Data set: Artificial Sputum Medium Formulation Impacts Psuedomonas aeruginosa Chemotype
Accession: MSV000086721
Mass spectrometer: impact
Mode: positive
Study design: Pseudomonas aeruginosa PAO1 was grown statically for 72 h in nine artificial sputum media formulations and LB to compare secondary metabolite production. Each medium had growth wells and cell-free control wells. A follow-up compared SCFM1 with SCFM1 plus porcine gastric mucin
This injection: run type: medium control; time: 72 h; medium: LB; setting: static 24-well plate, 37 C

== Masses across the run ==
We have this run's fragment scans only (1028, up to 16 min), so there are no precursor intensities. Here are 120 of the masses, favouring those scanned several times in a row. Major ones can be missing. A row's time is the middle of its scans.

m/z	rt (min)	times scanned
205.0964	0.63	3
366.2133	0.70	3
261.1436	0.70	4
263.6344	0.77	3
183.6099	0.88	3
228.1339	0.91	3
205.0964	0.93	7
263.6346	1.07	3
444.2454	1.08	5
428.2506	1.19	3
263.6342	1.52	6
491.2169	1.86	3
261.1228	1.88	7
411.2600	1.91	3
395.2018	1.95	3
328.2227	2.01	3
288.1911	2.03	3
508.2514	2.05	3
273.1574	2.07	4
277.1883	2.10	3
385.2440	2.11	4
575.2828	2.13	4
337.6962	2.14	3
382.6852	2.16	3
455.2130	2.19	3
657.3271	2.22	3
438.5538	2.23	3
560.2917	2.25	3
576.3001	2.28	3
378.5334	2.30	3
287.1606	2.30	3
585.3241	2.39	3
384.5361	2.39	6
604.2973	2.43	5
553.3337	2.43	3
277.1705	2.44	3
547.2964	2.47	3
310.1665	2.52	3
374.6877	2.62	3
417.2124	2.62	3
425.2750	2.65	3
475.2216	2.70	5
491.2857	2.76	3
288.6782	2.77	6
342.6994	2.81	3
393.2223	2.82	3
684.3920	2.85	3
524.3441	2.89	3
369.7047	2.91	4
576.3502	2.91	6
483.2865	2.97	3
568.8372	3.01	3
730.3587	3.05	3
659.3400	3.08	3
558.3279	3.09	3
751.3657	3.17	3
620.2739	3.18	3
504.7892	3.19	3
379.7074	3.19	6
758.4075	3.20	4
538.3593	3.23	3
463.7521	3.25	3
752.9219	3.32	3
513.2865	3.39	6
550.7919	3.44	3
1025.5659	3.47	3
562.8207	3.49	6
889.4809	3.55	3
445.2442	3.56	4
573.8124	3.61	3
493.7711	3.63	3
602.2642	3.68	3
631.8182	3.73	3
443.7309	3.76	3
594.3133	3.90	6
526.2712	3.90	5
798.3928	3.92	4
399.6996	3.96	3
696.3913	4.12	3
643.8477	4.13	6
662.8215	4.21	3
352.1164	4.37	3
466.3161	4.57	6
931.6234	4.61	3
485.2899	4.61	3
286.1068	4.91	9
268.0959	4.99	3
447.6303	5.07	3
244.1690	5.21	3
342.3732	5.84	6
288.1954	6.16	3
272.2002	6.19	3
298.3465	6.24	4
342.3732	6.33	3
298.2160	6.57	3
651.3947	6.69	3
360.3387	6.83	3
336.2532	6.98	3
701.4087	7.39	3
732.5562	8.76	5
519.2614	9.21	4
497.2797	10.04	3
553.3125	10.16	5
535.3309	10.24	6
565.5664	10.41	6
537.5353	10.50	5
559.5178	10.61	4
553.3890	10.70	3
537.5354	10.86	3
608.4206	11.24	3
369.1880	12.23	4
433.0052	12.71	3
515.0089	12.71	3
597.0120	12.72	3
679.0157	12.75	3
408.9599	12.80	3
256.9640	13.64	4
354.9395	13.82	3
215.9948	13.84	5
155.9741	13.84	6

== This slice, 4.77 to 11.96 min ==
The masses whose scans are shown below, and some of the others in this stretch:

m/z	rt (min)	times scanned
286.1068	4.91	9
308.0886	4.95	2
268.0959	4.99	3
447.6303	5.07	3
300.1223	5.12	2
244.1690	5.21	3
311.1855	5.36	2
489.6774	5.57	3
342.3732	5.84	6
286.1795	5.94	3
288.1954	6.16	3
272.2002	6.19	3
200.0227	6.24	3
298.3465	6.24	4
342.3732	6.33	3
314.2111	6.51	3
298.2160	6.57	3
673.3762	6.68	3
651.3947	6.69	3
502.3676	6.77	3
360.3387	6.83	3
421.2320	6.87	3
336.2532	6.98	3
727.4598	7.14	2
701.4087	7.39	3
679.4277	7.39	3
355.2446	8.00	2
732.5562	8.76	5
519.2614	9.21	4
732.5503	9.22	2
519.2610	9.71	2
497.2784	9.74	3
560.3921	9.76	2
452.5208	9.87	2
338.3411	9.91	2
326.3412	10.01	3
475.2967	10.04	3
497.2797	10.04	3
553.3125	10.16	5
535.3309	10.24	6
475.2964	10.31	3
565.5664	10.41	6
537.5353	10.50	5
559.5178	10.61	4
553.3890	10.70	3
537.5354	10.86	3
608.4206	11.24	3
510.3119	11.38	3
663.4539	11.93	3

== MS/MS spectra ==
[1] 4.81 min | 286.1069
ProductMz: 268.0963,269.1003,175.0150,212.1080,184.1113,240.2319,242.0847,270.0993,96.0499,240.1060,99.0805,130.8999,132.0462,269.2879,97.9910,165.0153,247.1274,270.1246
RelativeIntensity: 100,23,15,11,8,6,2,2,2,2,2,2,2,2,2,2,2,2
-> Mass differences fit H2O to 268.0963, C2H2O3 to 212.1080. Ion C16H16NO4+, likely [M+H]+ of C16H15NO4; structure open. This scan alone may not settle the call. (p = 0.80).
Ranked candidates for C16H15NO4 [M+H]+: Coumarin 343, O=C(O)c1cc2cc3c4c(c2oc1=O)CCCN4CCC3: 0.33; other: 0.67

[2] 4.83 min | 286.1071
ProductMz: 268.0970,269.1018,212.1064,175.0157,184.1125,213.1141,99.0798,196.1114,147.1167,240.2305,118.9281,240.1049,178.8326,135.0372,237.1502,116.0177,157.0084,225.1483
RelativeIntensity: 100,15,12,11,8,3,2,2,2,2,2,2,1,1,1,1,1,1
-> Mass differences fit H2O to 268.0970, C2H2O3 to 212.1064. Assigned ions: 268.0970 C16H14NO3+, 212.1064 C14H14NO+, 184.1125 C13H14N+. [M+H]+ of C16H15NO4, probably Coumarin 343, O=C(O)c1cc2cc3c4c(c2oc1=O)CCCN4CCC3. (p = 0.82). Class: Coumarins and derivatives.
Ranked candidates for C16H15NO4 [M+H]+: Coumarin 343, O=C(O)c1cc2cc3c4c(c2oc1=O)CCCN4CCC3: 0.82; other: 0.18

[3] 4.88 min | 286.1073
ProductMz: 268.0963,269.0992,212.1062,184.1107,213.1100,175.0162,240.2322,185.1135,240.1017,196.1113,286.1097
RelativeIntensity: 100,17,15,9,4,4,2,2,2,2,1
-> Mass differences fit H2O to 268.0963. [M+H]+ of C16H15NO4, probably Coumarin 343, O=C(O)c1cc2cc3c4c(c2oc1=O)CCCN4CCC3. (p = 0.82). Class: Coumarins and derivatives.
Ranked candidates for C16H15NO4 [M+H]+: Coumarin 343, O=C(O)c1cc2cc3c4c(c2oc1=O)CCCN4CCC3: 0.82; other: 0.18

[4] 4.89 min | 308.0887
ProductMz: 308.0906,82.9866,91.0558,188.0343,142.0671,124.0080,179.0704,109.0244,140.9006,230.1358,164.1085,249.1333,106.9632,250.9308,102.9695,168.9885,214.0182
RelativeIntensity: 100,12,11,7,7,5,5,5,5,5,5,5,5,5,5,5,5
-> Appears at about the same time as scan 2, and together they fit one molecule, C16H15NO4, as [M+H]+ there and [M+Na]+ here. So this ion is probably C16H15NNaO4+.

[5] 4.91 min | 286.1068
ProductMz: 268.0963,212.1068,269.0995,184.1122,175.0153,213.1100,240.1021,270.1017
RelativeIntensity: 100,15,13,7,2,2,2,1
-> Mass differences fit H2O to 268.0963, C2H2O3 to 212.1068. [M+H]+ of C16H15NO4, probably Coumarin 343, O=C(O)c1cc2cc3c4c(c2oc1=O)CCCN4CCC3. (p = 0.82). Class: Coumarins and derivatives.
Ranked candidates for C16H15NO4 [M+H]+: Coumarin 343, O=C(O)c1cc2cc3c4c(c2oc1=O)CCCN4CCC3: 0.82; other: 0.18

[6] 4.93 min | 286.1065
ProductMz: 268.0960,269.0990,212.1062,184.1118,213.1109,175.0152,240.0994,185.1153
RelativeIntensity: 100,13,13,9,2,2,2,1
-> Mass differences fit H2O to 268.0960, C2H2O3 to 212.1062. [M+H]+ of C16H15NO4, probably Coumarin 343, O=C(O)c1cc2cc3c4c(c2oc1=O)CCCN4CCC3. (p = 0.82). Class: Coumarins and derivatives.
Ranked candidates for C16H15NO4 [M+H]+: Coumarin 343, O=C(O)c1cc2cc3c4c(c2oc1=O)CCCN4CCC3: 0.82; other: 0.18

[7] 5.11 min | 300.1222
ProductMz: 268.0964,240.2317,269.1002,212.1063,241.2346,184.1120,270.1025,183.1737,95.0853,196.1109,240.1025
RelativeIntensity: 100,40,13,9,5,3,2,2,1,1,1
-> Peaks explained: 268.0964 C16H14NO3+, 212.1063 C14H14NO+. Ion C17H18NO4+, likely [M+H]+ of C17H17NO4; structure open. (p = 0.92).
Ranked candidates for C17H17NO4 [M+H]+: COC(=O)c1cc2cc3c4c(c2oc1=O)CCCN4CCC3 (in silico): 0.21; other: 0.79

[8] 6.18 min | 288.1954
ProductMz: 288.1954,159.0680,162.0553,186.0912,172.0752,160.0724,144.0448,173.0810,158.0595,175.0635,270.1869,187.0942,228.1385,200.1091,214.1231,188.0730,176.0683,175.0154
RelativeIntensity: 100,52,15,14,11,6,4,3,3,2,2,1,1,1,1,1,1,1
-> Fragments: 186.0912 C12H12NO+, 172.0752 C11H10NO+, 162.0553 C9H8NO2+, 158.0595 C10H8NO+, 144.0448 C9H6NO+. Ion formula C18H26NO2+; adduct and structure open. (p = 1.00)

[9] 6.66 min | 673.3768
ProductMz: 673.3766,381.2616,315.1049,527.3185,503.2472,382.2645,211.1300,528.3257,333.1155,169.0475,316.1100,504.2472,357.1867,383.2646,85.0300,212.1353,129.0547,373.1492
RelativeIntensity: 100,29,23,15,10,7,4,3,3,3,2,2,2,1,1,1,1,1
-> Mass differences fit C6H10O4 to 527.3185. Assigned ions: 527.3185 C26H48NaO9+, 315.1049 C12H20NaO8+, 211.1300 C10H20NaO3+. [M+Na]+ of C32H58O13; a weak lead is Rha-Rha-C10-C10, CCCCCCCC(CC(=O)O)OC(=O)CC(CCCCCCC)OC1OC(C)C(O)C(O)C1OC1OC(C)C(O)C(O)C1O or something close to it. (p = 0.67) Class: Fatty Acyls.

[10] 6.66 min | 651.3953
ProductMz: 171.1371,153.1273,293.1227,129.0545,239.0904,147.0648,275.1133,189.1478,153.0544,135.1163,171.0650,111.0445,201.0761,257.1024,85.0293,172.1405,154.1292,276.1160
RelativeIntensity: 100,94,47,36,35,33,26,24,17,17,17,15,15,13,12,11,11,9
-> Elutes with scan 9, and the two masses fit one molecule, C32H58O13, as [M+Na]+ there and [M+H]+ here. The ion is then C32H59O13+.
Ranked candidates for C32H58O13 [M+H]+: Rha-Rha-C10-C10, CCCCCCCC(CC(=O)O)OC(=O)CC(CCCCCCC)OC1OC(C)C(O)C(O)C1OC1OC(C)C(O)C(O)C1O: 0.49; CCCCCCCC(CC(=O)O)OC(=O)CC(CCCCCCC)OC1OC(C)C(O)C(OC2OC(C)C(O)C(O)C2O)C1O: 0.08; other: 0.43

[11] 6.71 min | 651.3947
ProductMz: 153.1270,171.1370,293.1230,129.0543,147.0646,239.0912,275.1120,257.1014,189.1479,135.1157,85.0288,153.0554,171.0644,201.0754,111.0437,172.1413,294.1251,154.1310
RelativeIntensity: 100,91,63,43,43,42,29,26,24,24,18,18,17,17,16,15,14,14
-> Appears at about the same time as scan 9, and the two masses fit one molecule, C32H58O13, as [M+Na]+ there and [M+H]+ here. That would make the ion C32H59O13+.
Ranked candidates for C32H58O13 [M+H]+: Rha-Rha-C10-C10, CCCCCCCC(CC(=O)O)OC(=O)CC(CCCCCCC)OC1OC(C)C(O)C(O)C1OC1OC(C)C(O)C(O)C1O: 0.49; CCCCCCCC(CC(=O)O)OC(=O)CC(CCCCCCC)OC1OC(C)C(O)C(OC2OC(C)C(O)C(O)C2O)C1O: 0.08; other: 0.43

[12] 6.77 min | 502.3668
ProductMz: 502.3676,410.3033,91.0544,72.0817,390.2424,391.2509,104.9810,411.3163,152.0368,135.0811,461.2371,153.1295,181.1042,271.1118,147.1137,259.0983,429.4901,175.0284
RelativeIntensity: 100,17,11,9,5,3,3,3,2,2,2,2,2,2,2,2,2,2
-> Fragment formulas: 410.3033 C27H40NO2+, 390.2424 C26H32NO2+, 271.1118 C20H15O+, 135.0811 C9H11O+, 91.0544 C7H7+, 72.0817 C4H10N+. Ion formula C34H48NO2+; adduct and structure open. (p = 0.93)

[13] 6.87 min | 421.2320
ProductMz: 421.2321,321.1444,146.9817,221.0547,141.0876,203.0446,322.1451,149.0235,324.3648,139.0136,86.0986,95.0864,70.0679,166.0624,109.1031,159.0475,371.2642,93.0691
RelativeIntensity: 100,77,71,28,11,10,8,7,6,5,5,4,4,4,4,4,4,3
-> Level 3: C18H39O7P | [M+Na]+ | Tri(butoxyethyl)phosphate or isomer | CCCCOCCOP(=O)(OCCOCCCC)OCCOCCCC. Compound class: Organic acids and derivatives > Organic phosphoric acids and derivatives.

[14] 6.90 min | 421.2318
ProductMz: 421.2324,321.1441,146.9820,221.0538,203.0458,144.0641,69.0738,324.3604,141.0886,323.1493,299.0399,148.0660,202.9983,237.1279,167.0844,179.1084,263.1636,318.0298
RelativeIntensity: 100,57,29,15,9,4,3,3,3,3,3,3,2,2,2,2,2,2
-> Ion C18H39NaO7P+, likely [M+Na]+ of C18H39O7P; structure open. (p = 0.95).
Ranked candidates for C18H39O7P [M+Na]+: Tri(butoxyethyl)phosphate, CCCCOCCOP(=O)(OCCOCCCC)OCCOCCCC: 0.16; other: 0.84

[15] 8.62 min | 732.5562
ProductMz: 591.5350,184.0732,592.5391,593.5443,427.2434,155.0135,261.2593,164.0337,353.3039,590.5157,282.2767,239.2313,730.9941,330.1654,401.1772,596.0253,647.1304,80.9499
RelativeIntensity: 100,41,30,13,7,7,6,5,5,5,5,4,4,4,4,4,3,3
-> Ion formula C40H79NO8P+; adduct and structure open. (p = 1.00) Class: Glycerophospholipids.

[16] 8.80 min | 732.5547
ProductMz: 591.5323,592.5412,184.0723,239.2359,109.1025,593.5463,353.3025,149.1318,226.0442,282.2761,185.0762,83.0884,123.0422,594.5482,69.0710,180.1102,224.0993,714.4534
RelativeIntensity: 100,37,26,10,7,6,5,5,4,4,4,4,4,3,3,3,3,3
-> Fragments: 592.5412 C34H75NO4P+, 591.5323 C38H71O4+. Ion formula C40H79NO8P+; adduct and structure open. (p = 1.00) Class: Glycerophospholipids.

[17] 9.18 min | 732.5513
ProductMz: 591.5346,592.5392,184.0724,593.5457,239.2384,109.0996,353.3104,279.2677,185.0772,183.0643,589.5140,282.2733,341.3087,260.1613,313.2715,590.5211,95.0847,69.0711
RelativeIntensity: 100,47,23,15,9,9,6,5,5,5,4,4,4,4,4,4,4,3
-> Peaks explained: 591.5346 C38H71O4+, 279.2677 C19H35O+, 184.0724 C5H15NO4P+, 183.0643 C9H11O4+. Ion formula C40H79NO8P+; adduct and structure open. (p = 0.99) Class: Glycerophospholipids.

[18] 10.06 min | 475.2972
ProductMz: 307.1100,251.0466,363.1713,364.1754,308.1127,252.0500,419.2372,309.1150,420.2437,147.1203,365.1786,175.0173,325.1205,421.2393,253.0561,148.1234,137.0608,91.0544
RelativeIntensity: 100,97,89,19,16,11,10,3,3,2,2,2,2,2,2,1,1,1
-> Ion C28H44O4P+, likely [M+H]+ of C28H43O4P; structure open. (p = 0.90) Class: Organic phosphoric acids and derivatives.

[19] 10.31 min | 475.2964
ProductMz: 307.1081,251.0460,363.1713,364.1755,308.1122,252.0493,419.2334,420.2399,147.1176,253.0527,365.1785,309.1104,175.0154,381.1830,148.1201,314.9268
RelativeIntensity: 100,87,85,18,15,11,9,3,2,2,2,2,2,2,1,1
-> Ion C28H44O4P+, likely [M+H]+ of C28H43O4P; structure open. (p = 0.90) Class: Organic phosphoric acids and derivatives.

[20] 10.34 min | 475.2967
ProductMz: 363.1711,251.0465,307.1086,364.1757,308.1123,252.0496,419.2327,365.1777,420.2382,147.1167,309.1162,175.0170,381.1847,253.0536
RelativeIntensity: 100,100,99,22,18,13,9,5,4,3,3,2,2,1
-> Assigned ions: 363.1711 C20H28O4P+, 307.1086 C16H20O4P+, 251.0465 C12H12O4P+. Ion C28H44O4P+, likely [M+H]+ of C28H43O4P; structure open. (p = 0.90) Class: Organic phosphoric acids and derivatives.

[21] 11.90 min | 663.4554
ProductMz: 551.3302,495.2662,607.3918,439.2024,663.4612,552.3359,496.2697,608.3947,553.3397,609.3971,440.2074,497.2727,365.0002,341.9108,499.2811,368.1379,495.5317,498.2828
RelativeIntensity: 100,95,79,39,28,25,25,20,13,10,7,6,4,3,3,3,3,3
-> [M+H]+ of Tris(2,4-di-tert-butylphenyl)phosphate (C42H63O4P); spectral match. CC(C)(C)c1ccc(OP(=O)(Oc2ccc(C(C)(C)C)cc2C(C)(C)C)Oc2ccc(C(C)(C)C)cc2C(C)(C)C)c(C(C)(C)C)c1 Isomers are not excluded.

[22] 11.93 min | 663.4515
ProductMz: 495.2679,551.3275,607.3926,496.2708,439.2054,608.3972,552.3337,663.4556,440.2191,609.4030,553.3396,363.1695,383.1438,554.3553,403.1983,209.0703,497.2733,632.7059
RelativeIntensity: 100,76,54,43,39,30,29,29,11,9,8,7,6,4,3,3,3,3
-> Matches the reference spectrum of Tris(2,4-di-tert-butylphenyl)phosphate. Formula C42H63O4P, ion [M+H]+, structure CC(C)(C)c1ccc(OP(=O)(Oc2ccc(C(C)(C)C)cc2C(C)(C)C)Oc2ccc(C(C)(C)C)cc2C(C)(C)C)c(C(C)(C)C)c1.

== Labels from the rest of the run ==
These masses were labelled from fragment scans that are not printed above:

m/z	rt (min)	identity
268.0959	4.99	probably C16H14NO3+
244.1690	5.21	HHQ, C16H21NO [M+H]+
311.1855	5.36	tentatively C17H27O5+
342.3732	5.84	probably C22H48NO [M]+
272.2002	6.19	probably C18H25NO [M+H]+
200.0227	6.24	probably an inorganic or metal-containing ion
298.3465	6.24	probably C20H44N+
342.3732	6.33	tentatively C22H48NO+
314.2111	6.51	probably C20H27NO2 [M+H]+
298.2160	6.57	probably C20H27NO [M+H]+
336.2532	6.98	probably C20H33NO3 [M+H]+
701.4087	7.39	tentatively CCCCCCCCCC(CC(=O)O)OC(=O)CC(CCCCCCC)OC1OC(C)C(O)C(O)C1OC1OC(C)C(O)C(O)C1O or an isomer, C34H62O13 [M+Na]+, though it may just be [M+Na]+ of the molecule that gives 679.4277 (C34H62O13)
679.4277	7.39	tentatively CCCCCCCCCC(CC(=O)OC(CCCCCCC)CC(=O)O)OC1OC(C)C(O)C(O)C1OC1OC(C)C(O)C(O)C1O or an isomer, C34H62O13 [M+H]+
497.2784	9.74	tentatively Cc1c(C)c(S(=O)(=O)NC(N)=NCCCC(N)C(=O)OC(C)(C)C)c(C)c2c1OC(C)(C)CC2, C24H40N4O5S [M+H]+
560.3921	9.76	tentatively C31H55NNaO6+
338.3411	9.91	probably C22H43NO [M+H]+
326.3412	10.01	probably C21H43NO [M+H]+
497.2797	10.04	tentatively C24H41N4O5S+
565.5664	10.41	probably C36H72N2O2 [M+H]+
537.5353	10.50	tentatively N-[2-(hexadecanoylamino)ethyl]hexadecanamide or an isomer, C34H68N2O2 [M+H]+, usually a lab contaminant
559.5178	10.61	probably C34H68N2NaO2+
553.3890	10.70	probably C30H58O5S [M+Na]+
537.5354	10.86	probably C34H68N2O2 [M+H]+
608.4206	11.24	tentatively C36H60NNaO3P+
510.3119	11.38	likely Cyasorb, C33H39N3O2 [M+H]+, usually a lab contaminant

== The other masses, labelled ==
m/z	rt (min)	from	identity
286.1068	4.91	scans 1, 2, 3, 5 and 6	likely Coumarin 343, C16H15NO4 [M+H]+, usually a lab contaminant
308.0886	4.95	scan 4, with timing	probably [M+Na]+ of the molecule that gives 286.1068 (likely Coumarin 343), usually a lab contaminant
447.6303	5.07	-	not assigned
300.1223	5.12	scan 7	probably C17H17NO4 [M+H]+
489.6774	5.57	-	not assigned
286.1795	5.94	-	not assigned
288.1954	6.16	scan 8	C18H26NO2+
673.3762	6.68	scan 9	tentatively Rha-Rha-C10-C10 or an isomer, C32H58O13 [M+Na]+
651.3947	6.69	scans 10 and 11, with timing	probably [M+H]+ of the molecule that gives 673.3762 (tentatively Rha-Rha-C10-C10 or an isomer)
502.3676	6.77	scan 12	C34H48NO2+
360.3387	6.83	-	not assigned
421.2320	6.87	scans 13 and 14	tentatively Tri(butoxyethyl)phosphate or an isomer, C18H39O7P [M+Na]+, usually a lab contaminant
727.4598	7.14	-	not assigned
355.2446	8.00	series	likely an ethoxylated polymer, in a series with steps of C2H4O
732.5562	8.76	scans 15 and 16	C40H79NO8P+
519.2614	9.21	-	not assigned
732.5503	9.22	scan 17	C40H79NO8P+
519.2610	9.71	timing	probably [M+Na]+ of the molecule that gives 497.2784 (C24H40N4O5S)
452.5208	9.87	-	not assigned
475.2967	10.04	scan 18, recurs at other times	probably C28H43O4P [M+H]+ (perhaps background, or a peak's tail)
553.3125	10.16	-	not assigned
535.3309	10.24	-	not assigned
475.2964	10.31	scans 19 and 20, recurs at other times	probably C28H43O4P [M+H]+ (perhaps background, or a peak's tail)
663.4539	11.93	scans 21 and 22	putatively Tris(2,4-di-tert-butylphenyl)phosphate, C42H63O4P [M+H]+, usually a lab contaminant

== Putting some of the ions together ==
- At 4.91 min, 2 masses probably come from one molecule, likely Coumarin 343 (C16H15NO4), usually a lab contaminant: 286.1068 [M+H]+ and 308.0886 [M+Na]+.
- At 6.68 min, 2 masses probably come from one molecule, tentatively Rha-Rha-C10-C10 or an isomer (C32H58O13): 673.3762 [M+Na]+ and 651.3947 [M+H]+.
- At 9.74 min, 2 masses probably come from one molecule, tentatively Cc1c(C)c(S(=O)(=O)NC(N)=NCCCC(N)C(=O)OC(C)(C)C)c(C)c2c1OC(C)(C)CC2 (C24H40N4O5S): 497.2784 [M+H]+ and 519.2610 [M+Na]+.